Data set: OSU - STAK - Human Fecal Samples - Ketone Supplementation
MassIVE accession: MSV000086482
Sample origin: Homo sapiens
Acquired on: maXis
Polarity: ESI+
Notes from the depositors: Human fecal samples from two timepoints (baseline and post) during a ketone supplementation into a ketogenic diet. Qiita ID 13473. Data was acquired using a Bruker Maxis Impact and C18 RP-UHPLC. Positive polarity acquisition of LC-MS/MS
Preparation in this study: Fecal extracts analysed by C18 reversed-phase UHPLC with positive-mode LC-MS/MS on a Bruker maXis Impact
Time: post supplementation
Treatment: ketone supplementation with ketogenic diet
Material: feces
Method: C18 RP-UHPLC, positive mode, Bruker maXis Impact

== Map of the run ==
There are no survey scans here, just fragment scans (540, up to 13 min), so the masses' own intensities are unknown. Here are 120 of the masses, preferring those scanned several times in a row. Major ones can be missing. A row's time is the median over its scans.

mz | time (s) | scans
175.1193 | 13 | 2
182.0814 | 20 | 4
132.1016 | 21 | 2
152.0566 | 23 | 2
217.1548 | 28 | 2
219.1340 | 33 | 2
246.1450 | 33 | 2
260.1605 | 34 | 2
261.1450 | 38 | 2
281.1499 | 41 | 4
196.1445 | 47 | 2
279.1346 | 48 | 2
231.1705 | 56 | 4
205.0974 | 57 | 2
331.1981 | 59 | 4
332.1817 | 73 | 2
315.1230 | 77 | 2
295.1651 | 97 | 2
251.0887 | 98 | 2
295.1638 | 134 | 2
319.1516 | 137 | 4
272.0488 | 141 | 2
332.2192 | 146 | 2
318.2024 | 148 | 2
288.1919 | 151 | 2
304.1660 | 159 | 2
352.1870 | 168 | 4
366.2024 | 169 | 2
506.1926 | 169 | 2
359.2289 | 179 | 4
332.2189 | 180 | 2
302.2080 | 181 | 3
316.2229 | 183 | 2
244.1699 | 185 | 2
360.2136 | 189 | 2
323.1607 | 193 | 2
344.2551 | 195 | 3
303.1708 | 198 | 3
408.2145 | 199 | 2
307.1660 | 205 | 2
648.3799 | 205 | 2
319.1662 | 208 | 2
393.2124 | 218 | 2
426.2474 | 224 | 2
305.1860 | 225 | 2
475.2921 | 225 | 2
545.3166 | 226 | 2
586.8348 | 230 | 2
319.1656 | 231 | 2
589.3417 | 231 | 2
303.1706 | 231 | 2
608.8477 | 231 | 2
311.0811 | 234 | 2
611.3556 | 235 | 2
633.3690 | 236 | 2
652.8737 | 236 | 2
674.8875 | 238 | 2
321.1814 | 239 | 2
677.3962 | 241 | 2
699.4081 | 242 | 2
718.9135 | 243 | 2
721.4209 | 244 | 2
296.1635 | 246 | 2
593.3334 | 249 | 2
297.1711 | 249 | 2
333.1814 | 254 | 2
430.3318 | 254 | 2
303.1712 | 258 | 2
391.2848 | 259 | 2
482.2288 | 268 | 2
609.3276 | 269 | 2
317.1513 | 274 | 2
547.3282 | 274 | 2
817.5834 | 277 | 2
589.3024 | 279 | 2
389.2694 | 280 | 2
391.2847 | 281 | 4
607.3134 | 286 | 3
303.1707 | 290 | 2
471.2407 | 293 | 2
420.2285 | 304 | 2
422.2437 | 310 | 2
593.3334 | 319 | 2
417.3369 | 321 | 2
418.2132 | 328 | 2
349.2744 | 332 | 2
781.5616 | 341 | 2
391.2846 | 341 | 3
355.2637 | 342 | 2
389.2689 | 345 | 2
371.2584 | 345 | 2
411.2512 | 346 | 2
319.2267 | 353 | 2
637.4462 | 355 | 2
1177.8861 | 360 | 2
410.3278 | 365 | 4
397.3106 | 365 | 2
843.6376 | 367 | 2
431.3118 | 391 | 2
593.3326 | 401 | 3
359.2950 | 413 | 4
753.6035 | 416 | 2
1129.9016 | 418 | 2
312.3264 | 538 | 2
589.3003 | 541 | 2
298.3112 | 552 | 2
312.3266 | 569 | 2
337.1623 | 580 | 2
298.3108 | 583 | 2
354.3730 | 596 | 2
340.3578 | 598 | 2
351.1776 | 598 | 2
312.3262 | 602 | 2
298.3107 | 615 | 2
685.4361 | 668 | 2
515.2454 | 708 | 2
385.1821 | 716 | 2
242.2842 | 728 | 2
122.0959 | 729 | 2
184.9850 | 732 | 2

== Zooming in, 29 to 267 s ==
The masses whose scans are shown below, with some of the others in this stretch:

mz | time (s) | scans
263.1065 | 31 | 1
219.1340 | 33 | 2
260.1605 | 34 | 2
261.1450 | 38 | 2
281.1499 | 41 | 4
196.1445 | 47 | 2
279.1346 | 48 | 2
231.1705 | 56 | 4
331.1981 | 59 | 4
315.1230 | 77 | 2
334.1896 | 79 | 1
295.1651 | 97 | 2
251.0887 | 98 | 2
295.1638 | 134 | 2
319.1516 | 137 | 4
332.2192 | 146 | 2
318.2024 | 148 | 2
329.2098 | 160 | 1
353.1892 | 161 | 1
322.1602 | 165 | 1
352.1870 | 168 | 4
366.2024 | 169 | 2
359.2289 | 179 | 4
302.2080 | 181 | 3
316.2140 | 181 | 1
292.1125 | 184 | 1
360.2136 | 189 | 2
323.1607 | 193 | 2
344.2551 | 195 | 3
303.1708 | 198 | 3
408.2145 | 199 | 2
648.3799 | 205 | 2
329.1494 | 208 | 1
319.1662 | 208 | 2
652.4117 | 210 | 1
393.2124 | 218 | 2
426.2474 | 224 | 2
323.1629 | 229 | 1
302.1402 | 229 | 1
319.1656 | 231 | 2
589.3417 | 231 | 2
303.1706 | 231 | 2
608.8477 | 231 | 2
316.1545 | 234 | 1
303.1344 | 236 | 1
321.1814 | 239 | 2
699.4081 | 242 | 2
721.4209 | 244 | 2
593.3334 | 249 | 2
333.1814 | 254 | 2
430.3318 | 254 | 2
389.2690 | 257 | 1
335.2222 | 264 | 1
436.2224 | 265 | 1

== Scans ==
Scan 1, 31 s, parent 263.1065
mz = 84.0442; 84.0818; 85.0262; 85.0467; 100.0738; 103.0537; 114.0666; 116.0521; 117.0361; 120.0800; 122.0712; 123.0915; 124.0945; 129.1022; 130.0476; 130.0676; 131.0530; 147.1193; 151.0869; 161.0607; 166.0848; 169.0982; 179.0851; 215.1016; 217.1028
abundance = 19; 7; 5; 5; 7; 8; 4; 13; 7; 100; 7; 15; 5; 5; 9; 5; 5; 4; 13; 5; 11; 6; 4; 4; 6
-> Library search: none. Tentative formulas, best first: C10H19N2O4S+, score 0.85. The first would be C10H18N2O4S as [M+H]+. If C10H19N2O4S+: assigned product ions: 215.1016 C9H15N2O4+, 179.0851 C6H15N2O2S+, 151.0869 C8H11N2O+, 131.0530 C6H11OS+, 130.0676 C6H12NS+, 129.1022 C6H13N2O+, 123.0915 C7H11N2+, 120.0800 C8H10N+, 117.0361 C5H9OS+, 116.0521 C5H10NS+, 103.0537 C8H7+, 84.0442 C4H6NO+.

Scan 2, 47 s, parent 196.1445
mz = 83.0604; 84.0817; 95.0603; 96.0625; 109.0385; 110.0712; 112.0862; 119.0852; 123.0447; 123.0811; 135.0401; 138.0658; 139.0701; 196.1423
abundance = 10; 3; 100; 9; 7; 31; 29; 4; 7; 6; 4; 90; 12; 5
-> Ion C10H18N3O+, likely [M+H]+ of C10H17N3O; structure open.
Fragment ions: m/z 196.1423 C10H18N3O+ precursor; m/z 138.0658 C6H8N3O+ loss of C4H10; m/z 123.0811 C8H11O+ loss of C2H7N3; m/z 112.0862 C5H10N3+ loss of C5H8O; m/z 110.0712 C5H8N3+ loss of C5H10O; m/z 109.0385 C5H5N2O+ loss of C5H13N; m/z 95.0603 C5H7N2+; m/z 83.0604 C4H7N2+

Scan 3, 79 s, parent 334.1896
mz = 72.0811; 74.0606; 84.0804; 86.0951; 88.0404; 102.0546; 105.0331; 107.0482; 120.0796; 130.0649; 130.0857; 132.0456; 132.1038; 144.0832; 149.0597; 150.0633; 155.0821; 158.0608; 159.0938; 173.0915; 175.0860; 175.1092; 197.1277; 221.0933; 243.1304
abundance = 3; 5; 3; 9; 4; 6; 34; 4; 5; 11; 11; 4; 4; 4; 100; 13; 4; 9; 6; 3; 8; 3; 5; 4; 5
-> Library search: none. Formula: undetermined. Fragments with one fitting formula: 130.0649 C9H8N+, 102.0546 C4H8NO2+.

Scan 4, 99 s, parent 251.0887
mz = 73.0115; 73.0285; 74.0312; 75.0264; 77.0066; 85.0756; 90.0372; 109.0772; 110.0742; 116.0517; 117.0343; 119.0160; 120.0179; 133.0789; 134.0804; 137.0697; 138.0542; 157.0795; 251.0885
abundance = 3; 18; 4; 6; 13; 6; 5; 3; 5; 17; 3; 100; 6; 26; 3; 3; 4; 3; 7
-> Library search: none. Tentative formulas, best first: C9H19N2O2S2+, score 0.51. The first would be C9H18N2O2S2 as [M+H]+. If C9H19N2O2S2+: assigned ions: 133.0789 C5H13N2S+, 119.0160 C4H7O2S+, 116.0517 C5H10NS+, 90.0372 C3H8NS+, 85.0756 C4H9N2+, 75.0264 C3H7S+, 73.0285 C3H5O2+.

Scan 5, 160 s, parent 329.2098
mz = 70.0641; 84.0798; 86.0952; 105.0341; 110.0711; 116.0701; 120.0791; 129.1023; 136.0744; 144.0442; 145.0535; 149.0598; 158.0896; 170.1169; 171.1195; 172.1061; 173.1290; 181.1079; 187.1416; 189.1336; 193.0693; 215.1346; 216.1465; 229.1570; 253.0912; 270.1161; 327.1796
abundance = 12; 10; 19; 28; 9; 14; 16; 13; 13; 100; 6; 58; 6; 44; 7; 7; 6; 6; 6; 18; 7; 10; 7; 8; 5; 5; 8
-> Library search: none. Formula: undetermined. Fragments with one fitting formula: 129.1023 C6H13N2O+, 116.0701 C5H10NO2+, 110.0711 C5H8N3+.

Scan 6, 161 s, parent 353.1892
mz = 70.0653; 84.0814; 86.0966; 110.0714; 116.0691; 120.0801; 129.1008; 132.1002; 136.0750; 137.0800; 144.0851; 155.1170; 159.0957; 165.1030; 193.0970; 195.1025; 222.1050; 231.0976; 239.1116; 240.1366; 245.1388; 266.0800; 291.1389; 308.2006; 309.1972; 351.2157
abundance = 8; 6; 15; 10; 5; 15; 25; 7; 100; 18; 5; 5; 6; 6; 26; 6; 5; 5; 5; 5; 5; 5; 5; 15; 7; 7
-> Ion formula probably C18H29N2O3S+.
Fragment ions: m/z 193.0970 C10H13N2O2+; m/z 159.0957 C7H15N2S+; m/z 155.1170 C8H15N2O+; m/z 136.0750 C8H10NO+; m/z 120.0801 C8H10N+; m/z 86.0966 C5H12N+; m/z 84.0814 C5H10N+; m/z 70.0653 C4H8N+
Structure candidates for C18H28N2O3S [M+H]+, most likely first: Almokalant, CCCS(=O)CCCN(CC)CC(O)COc1ccc(C#N)cc1, p=0.07; CC1CCN(CCC2CCCN2S(=O)(=O)c2cccc(O)c2)CC1, p=0.04; other, p=0.89

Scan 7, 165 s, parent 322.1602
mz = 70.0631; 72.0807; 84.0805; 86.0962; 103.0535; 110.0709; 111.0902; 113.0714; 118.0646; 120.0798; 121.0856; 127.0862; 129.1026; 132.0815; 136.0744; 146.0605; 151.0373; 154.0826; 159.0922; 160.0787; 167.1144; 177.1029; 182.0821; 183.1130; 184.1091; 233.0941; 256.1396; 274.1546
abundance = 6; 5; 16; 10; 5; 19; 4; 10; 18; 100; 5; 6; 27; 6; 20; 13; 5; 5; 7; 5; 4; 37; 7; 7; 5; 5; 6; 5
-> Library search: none. Formula: undetermined. Fragments with one fitting formula: 129.1026 C6H13N2O+, 127.0862 C6H11N2O+, 118.0646 C8H8N+, 113.0714 C5H9N2O+, 110.0709 C5H8N3+, 103.0535 C8H7+, 86.0962 C5H12N+, 84.0805 C5H10N+, 72.0807 C4H10N+.

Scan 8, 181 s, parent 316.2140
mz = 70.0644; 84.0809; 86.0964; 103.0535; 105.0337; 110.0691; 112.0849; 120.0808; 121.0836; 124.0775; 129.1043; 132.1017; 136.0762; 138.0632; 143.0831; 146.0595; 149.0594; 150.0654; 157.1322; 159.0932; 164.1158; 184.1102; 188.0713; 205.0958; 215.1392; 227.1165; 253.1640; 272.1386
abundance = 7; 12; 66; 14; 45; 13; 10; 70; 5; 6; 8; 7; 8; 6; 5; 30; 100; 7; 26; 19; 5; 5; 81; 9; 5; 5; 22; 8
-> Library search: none. Formula: undetermined. Fragments with one fitting formula: 103.0535 C8H7+, 86.0964 C5H12N+, 84.0809 C5H10N+, 70.0644 C4H8N+.

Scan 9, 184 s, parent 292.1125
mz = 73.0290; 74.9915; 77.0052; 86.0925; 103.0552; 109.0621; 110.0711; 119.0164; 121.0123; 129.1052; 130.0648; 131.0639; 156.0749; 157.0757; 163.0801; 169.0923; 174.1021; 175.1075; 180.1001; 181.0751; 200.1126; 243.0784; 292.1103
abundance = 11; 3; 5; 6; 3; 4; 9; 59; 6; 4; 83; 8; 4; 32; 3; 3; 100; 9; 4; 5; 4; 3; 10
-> Ion formula probably C14H18N3O2S+.
Fragment ions: m/z 292.1103 C14H18N3O2S+ precursor; m/z 181.0751 C12H9N2+; m/z 174.1021 C10H12N3+; m/z 157.0757 C10H9N2+; m/z 131.0639 C5H11N2S+; m/z 130.0648 C9H8N+; m/z 119.0164 C4H7O2S+; m/z 110.0711 C5H8N3+; m/z 77.0052 C2H5OS+; m/z 73.0290 C3H5O2+

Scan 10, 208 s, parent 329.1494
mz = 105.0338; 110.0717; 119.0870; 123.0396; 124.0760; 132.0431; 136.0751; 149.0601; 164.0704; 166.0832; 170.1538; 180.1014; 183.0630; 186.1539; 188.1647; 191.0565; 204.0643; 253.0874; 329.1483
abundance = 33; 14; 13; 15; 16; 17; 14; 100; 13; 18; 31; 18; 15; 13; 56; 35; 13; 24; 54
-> Ion formula probably C18H21N2O4+.
Fragment ions: m/z 329.1483 C18H21N2O4+ precursor; m/z 204.0643 C11H10NO3+; m/z 191.0565 C10H9NO3+•; m/z 180.1014 C10H14NO2+; m/z 164.0704 C9H10NO2+; m/z 149.0601 C9H9O2+; m/z 136.0751 C8H10NO+; m/z 124.0760 C7H10NO+; m/z 123.0396 C2H7N2O4+; m/z 105.0338 C7H5O+

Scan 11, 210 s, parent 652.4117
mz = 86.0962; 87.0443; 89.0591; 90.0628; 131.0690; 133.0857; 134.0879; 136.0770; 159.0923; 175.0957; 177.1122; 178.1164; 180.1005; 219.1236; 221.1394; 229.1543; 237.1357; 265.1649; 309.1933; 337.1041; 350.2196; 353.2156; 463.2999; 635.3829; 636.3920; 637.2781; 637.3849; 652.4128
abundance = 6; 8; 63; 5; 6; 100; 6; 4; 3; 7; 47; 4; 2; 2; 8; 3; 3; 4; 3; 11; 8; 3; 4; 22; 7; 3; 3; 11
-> Composition C28H62NO15+; not identified further. Likely class: Organooxygen compounds.
Fragment ions: m/z 652.4128 C28H62NO15+ precursor; m/z 635.3829 C28H59O15+ loss of NH3; m/z 265.1649 C12H25O6+; m/z 177.1122 C8H17O4+; m/z 175.0957 C8H15O4+; m/z 133.0857 C6H13O3+; m/z 131.0690 C6H11O3+; m/z 89.0591 C4H9O2+; m/z 87.0443 C4H7O2+

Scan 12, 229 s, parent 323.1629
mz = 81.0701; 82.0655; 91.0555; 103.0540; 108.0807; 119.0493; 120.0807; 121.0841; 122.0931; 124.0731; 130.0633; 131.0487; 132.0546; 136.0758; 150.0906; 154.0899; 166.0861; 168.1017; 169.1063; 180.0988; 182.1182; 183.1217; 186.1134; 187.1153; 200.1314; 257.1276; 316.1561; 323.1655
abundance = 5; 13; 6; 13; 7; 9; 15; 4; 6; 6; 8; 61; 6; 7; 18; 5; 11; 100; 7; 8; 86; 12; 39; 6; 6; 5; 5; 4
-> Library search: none. Formula: undetermined. Fragments with one fitting formula: 136.0758 C8H10NO+, 120.0807 C8H10N+, 108.0807 C7H10N+, 103.0540 C8H7+, 82.0655 C5H8N+.

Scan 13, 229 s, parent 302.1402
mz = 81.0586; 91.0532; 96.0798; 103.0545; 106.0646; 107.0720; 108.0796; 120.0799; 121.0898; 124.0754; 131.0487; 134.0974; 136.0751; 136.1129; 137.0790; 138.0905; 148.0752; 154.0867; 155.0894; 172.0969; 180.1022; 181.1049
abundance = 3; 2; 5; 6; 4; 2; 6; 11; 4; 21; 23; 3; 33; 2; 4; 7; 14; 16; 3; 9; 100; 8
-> Ion C17H20NO4+; neutral C17H19NO4, RDBE 9; structure open.
Fragment ions: m/z 180.1022 C10H14NO2+; m/z 172.0969 C8H14NO3+; m/z 154.0867 C8H12NO2+; m/z 148.0752 C9H10NO+; m/z 138.0905 C8H12NO+; m/z 136.0751 C8H10NO+; m/z 131.0487 C9H7O+; m/z 124.0754 C7H10NO+; m/z 120.0799 C8H10N+; m/z 103.0545 C8H7+; m/z 96.0798 C6H10N+

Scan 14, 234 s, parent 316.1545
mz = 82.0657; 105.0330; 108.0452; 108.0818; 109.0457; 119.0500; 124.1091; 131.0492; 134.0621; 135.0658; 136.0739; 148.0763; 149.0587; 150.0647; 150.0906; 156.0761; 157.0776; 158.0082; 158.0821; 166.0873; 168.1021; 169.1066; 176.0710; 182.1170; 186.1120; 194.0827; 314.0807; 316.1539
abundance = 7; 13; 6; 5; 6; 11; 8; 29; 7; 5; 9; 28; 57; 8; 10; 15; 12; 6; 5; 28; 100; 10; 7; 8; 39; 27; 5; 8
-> Ion C18H22NO4+, likely [M+H]+ of C18H21NO4; structure open.
Fragment ions: m/z 316.1539 C18H22NO4+ precursor; m/z 186.1120 C9H16NO3+; m/z 182.1170 C10H16NO2+; m/z 176.0710 C10H10NO2+; m/z 168.1021 C9H14NO2+; m/z 150.0906 C9H12NO+; m/z 149.0587 C9H9O2+; m/z 148.0763 C9H10NO+; m/z 135.0658 C5H11O4+; m/z 131.0492 C9H7O+; m/z 108.0452 C6H6NO+; m/z 105.0330 C7H5O+; m/z 82.0657 C5H8N+

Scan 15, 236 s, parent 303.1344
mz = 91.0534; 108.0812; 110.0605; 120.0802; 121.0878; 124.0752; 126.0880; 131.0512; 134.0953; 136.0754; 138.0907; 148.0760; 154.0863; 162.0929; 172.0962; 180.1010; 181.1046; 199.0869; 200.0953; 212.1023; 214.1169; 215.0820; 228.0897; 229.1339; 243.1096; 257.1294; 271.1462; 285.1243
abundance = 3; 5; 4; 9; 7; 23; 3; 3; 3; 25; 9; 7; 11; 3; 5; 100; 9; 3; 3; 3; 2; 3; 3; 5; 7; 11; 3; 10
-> Composition C16H19N2O4+; not identified further.
Fragment ions: m/z 229.1339 C14H17N2O+ loss of C2H2O3; m/z 180.1010 C10H14NO2+; m/z 172.0962 C8H14NO3+; m/z 154.0863 C8H12NO2+; m/z 148.0760 C9H10NO+; m/z 138.0907 C8H12NO+; m/z 136.0754 C8H10NO+; m/z 124.0752 C7H10NO+; m/z 120.0802 C8H10N+; m/z 108.0812 C7H10N+

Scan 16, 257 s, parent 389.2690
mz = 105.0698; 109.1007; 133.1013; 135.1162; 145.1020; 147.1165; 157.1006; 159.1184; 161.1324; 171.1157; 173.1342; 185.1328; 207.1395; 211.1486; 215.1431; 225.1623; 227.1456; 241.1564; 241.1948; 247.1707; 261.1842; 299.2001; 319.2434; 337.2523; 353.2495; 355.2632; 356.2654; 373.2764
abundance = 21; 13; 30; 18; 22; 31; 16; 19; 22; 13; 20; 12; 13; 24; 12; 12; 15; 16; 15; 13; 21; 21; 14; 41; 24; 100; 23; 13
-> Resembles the [M+H-H2O]+ spectrum of cholic acid (CC(CCC(=O)O)C1CCC2C3C(O)CC4CC(O)CCC4(C)C3CC(O)C12C, m/z 391.2843); the precursor differs by -H2. (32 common, 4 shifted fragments) Ion formula C24H37O4+. The formula is firmer than the structure.
Fragment ions: m/z 299.2001 C20H27O2+ loss of C4H10O2; m/z 261.1842 C17H25O2+; m/z 241.1948 C18H25+; m/z 211.1486 C16H19+; m/z 185.1328 C14H17+; m/z 171.1157 C13H15+; m/z 161.1324 C12H17+; m/z 157.1006 C12H13+; m/z 147.1165 C11H15+; m/z 135.1162 C10H15+; m/z 133.1013 C10H13+; m/z 109.1007 C8H13+; m/z 105.0698 C8H9+

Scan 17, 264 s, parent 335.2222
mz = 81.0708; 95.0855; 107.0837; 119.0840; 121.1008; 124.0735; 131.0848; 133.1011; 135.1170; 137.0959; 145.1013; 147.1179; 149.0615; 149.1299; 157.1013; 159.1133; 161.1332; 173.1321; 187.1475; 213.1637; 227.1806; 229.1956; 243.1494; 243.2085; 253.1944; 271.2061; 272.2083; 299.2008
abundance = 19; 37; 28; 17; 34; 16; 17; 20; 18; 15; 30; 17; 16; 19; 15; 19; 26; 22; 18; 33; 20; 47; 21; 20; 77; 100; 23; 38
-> Ion C20H31O4+, likely [M+H]+ of C20H30O4; structure open.
Fragment ions: m/z 299.2008 C20H27O2+ loss of 2 H2O; m/z 271.2061 C19H27O+ loss of CH2O2 + H2O; m/z 253.1944 C19H25+; m/z 229.1956 C17H25+; m/z 213.1637 C16H21+; m/z 187.1475 C14H19+; m/z 173.1321 C13H17+; m/z 161.1332 C12H17+; m/z 157.1013 C12H13+; m/z 145.1013 C11H13+; m/z 137.0959 C9H13O+; m/z 135.1170 C10H15+; m/z 133.1011 C10H13+; m/z 131.0848 C10H11+; m/z 121.1008 C9H13+; m/z 95.0855 C7H11+
Structure candidates for C20H30O4 [M+H]+, most likely first: C=CC1(C)CC(O)C2(CCC3C(C)(C(=O)O)CCCC3(C)C2=O)C1, p=0.16; other, p=0.84

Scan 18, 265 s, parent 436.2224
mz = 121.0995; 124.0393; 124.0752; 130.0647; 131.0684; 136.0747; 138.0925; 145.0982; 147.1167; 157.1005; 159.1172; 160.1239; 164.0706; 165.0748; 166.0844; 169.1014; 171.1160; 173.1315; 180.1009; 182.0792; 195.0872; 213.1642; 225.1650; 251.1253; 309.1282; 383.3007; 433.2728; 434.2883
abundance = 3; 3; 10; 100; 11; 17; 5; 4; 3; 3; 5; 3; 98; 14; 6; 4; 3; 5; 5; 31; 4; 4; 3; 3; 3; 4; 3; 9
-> Ion formula probably C25H30N3O4+.
Fragment ions: m/z 213.1642 C16H21+; m/z 180.1009 C10H14NO2+; m/z 173.1315 C13H17+; m/z 164.0706 C9H10NO2+; m/z 159.1172 C12H15+; m/z 136.0747 C8H10NO+; m/z 130.0647 C9H8N+; m/z 124.0752 C7H10NO+

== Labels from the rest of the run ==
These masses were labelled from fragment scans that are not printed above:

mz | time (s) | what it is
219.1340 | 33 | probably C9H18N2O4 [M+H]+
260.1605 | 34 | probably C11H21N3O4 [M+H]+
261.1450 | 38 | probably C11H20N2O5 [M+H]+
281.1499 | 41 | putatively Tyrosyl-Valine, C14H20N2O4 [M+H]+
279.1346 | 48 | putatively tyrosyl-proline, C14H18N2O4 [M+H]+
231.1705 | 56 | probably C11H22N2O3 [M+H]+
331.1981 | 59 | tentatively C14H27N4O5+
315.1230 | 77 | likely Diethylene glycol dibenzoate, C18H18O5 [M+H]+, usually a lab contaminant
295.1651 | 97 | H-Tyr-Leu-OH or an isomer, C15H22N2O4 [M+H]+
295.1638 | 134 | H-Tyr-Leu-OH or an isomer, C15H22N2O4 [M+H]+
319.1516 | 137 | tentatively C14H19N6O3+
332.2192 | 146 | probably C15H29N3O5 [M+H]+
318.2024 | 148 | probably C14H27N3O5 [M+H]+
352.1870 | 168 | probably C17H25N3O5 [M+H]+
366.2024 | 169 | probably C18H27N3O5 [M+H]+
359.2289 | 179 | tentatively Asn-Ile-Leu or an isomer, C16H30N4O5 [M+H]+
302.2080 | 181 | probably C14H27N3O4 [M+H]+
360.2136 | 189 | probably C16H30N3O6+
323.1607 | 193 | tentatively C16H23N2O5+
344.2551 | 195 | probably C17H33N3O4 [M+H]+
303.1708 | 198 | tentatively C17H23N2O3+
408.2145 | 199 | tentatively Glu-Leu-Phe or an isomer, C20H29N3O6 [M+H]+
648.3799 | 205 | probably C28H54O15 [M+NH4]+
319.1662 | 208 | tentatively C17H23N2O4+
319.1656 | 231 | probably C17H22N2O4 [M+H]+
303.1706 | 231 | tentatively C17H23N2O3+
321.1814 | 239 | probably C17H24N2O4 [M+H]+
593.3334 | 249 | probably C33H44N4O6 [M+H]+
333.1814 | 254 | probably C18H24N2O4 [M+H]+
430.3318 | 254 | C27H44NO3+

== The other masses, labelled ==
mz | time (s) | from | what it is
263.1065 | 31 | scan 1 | not assigned
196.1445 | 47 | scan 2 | probably C10H17N3O [M+H]+
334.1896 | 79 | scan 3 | not assigned
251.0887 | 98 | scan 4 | not assigned
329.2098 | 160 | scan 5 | not assigned
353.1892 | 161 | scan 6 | tentatively C18H29N2O3S+
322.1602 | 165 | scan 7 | not assigned
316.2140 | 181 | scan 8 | not assigned
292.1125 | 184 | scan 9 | tentatively C14H18N3O2S+
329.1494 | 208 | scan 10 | tentatively C18H21N2O4+
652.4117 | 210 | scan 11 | C28H62NO15+, in a PEG-type series, so probably a contaminant
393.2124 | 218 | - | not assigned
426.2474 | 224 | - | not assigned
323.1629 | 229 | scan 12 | not assigned
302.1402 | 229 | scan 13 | C17H20NO4+
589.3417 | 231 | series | likely a PEG-type polymer or detergent, in a series 44.026 Da apart in neutral mass
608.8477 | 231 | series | likely a PEG-type polymer or detergent, in a series 44.026 Da apart in neutral mass
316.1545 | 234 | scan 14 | probably C18H21NO4 [M+H]+
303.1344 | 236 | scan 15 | C16H19N2O4+
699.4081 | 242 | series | likely a PEG-type polymer or detergent, in a series 44.026 Da apart in neutral mass
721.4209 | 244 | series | likely a PEG-type polymer or detergent, in a series 44.026 Da apart in neutral mass
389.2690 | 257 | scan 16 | C24H37O4+
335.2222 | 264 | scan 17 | probably C20H30O4 [M+H]+
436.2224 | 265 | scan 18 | tentatively C25H30N3O4+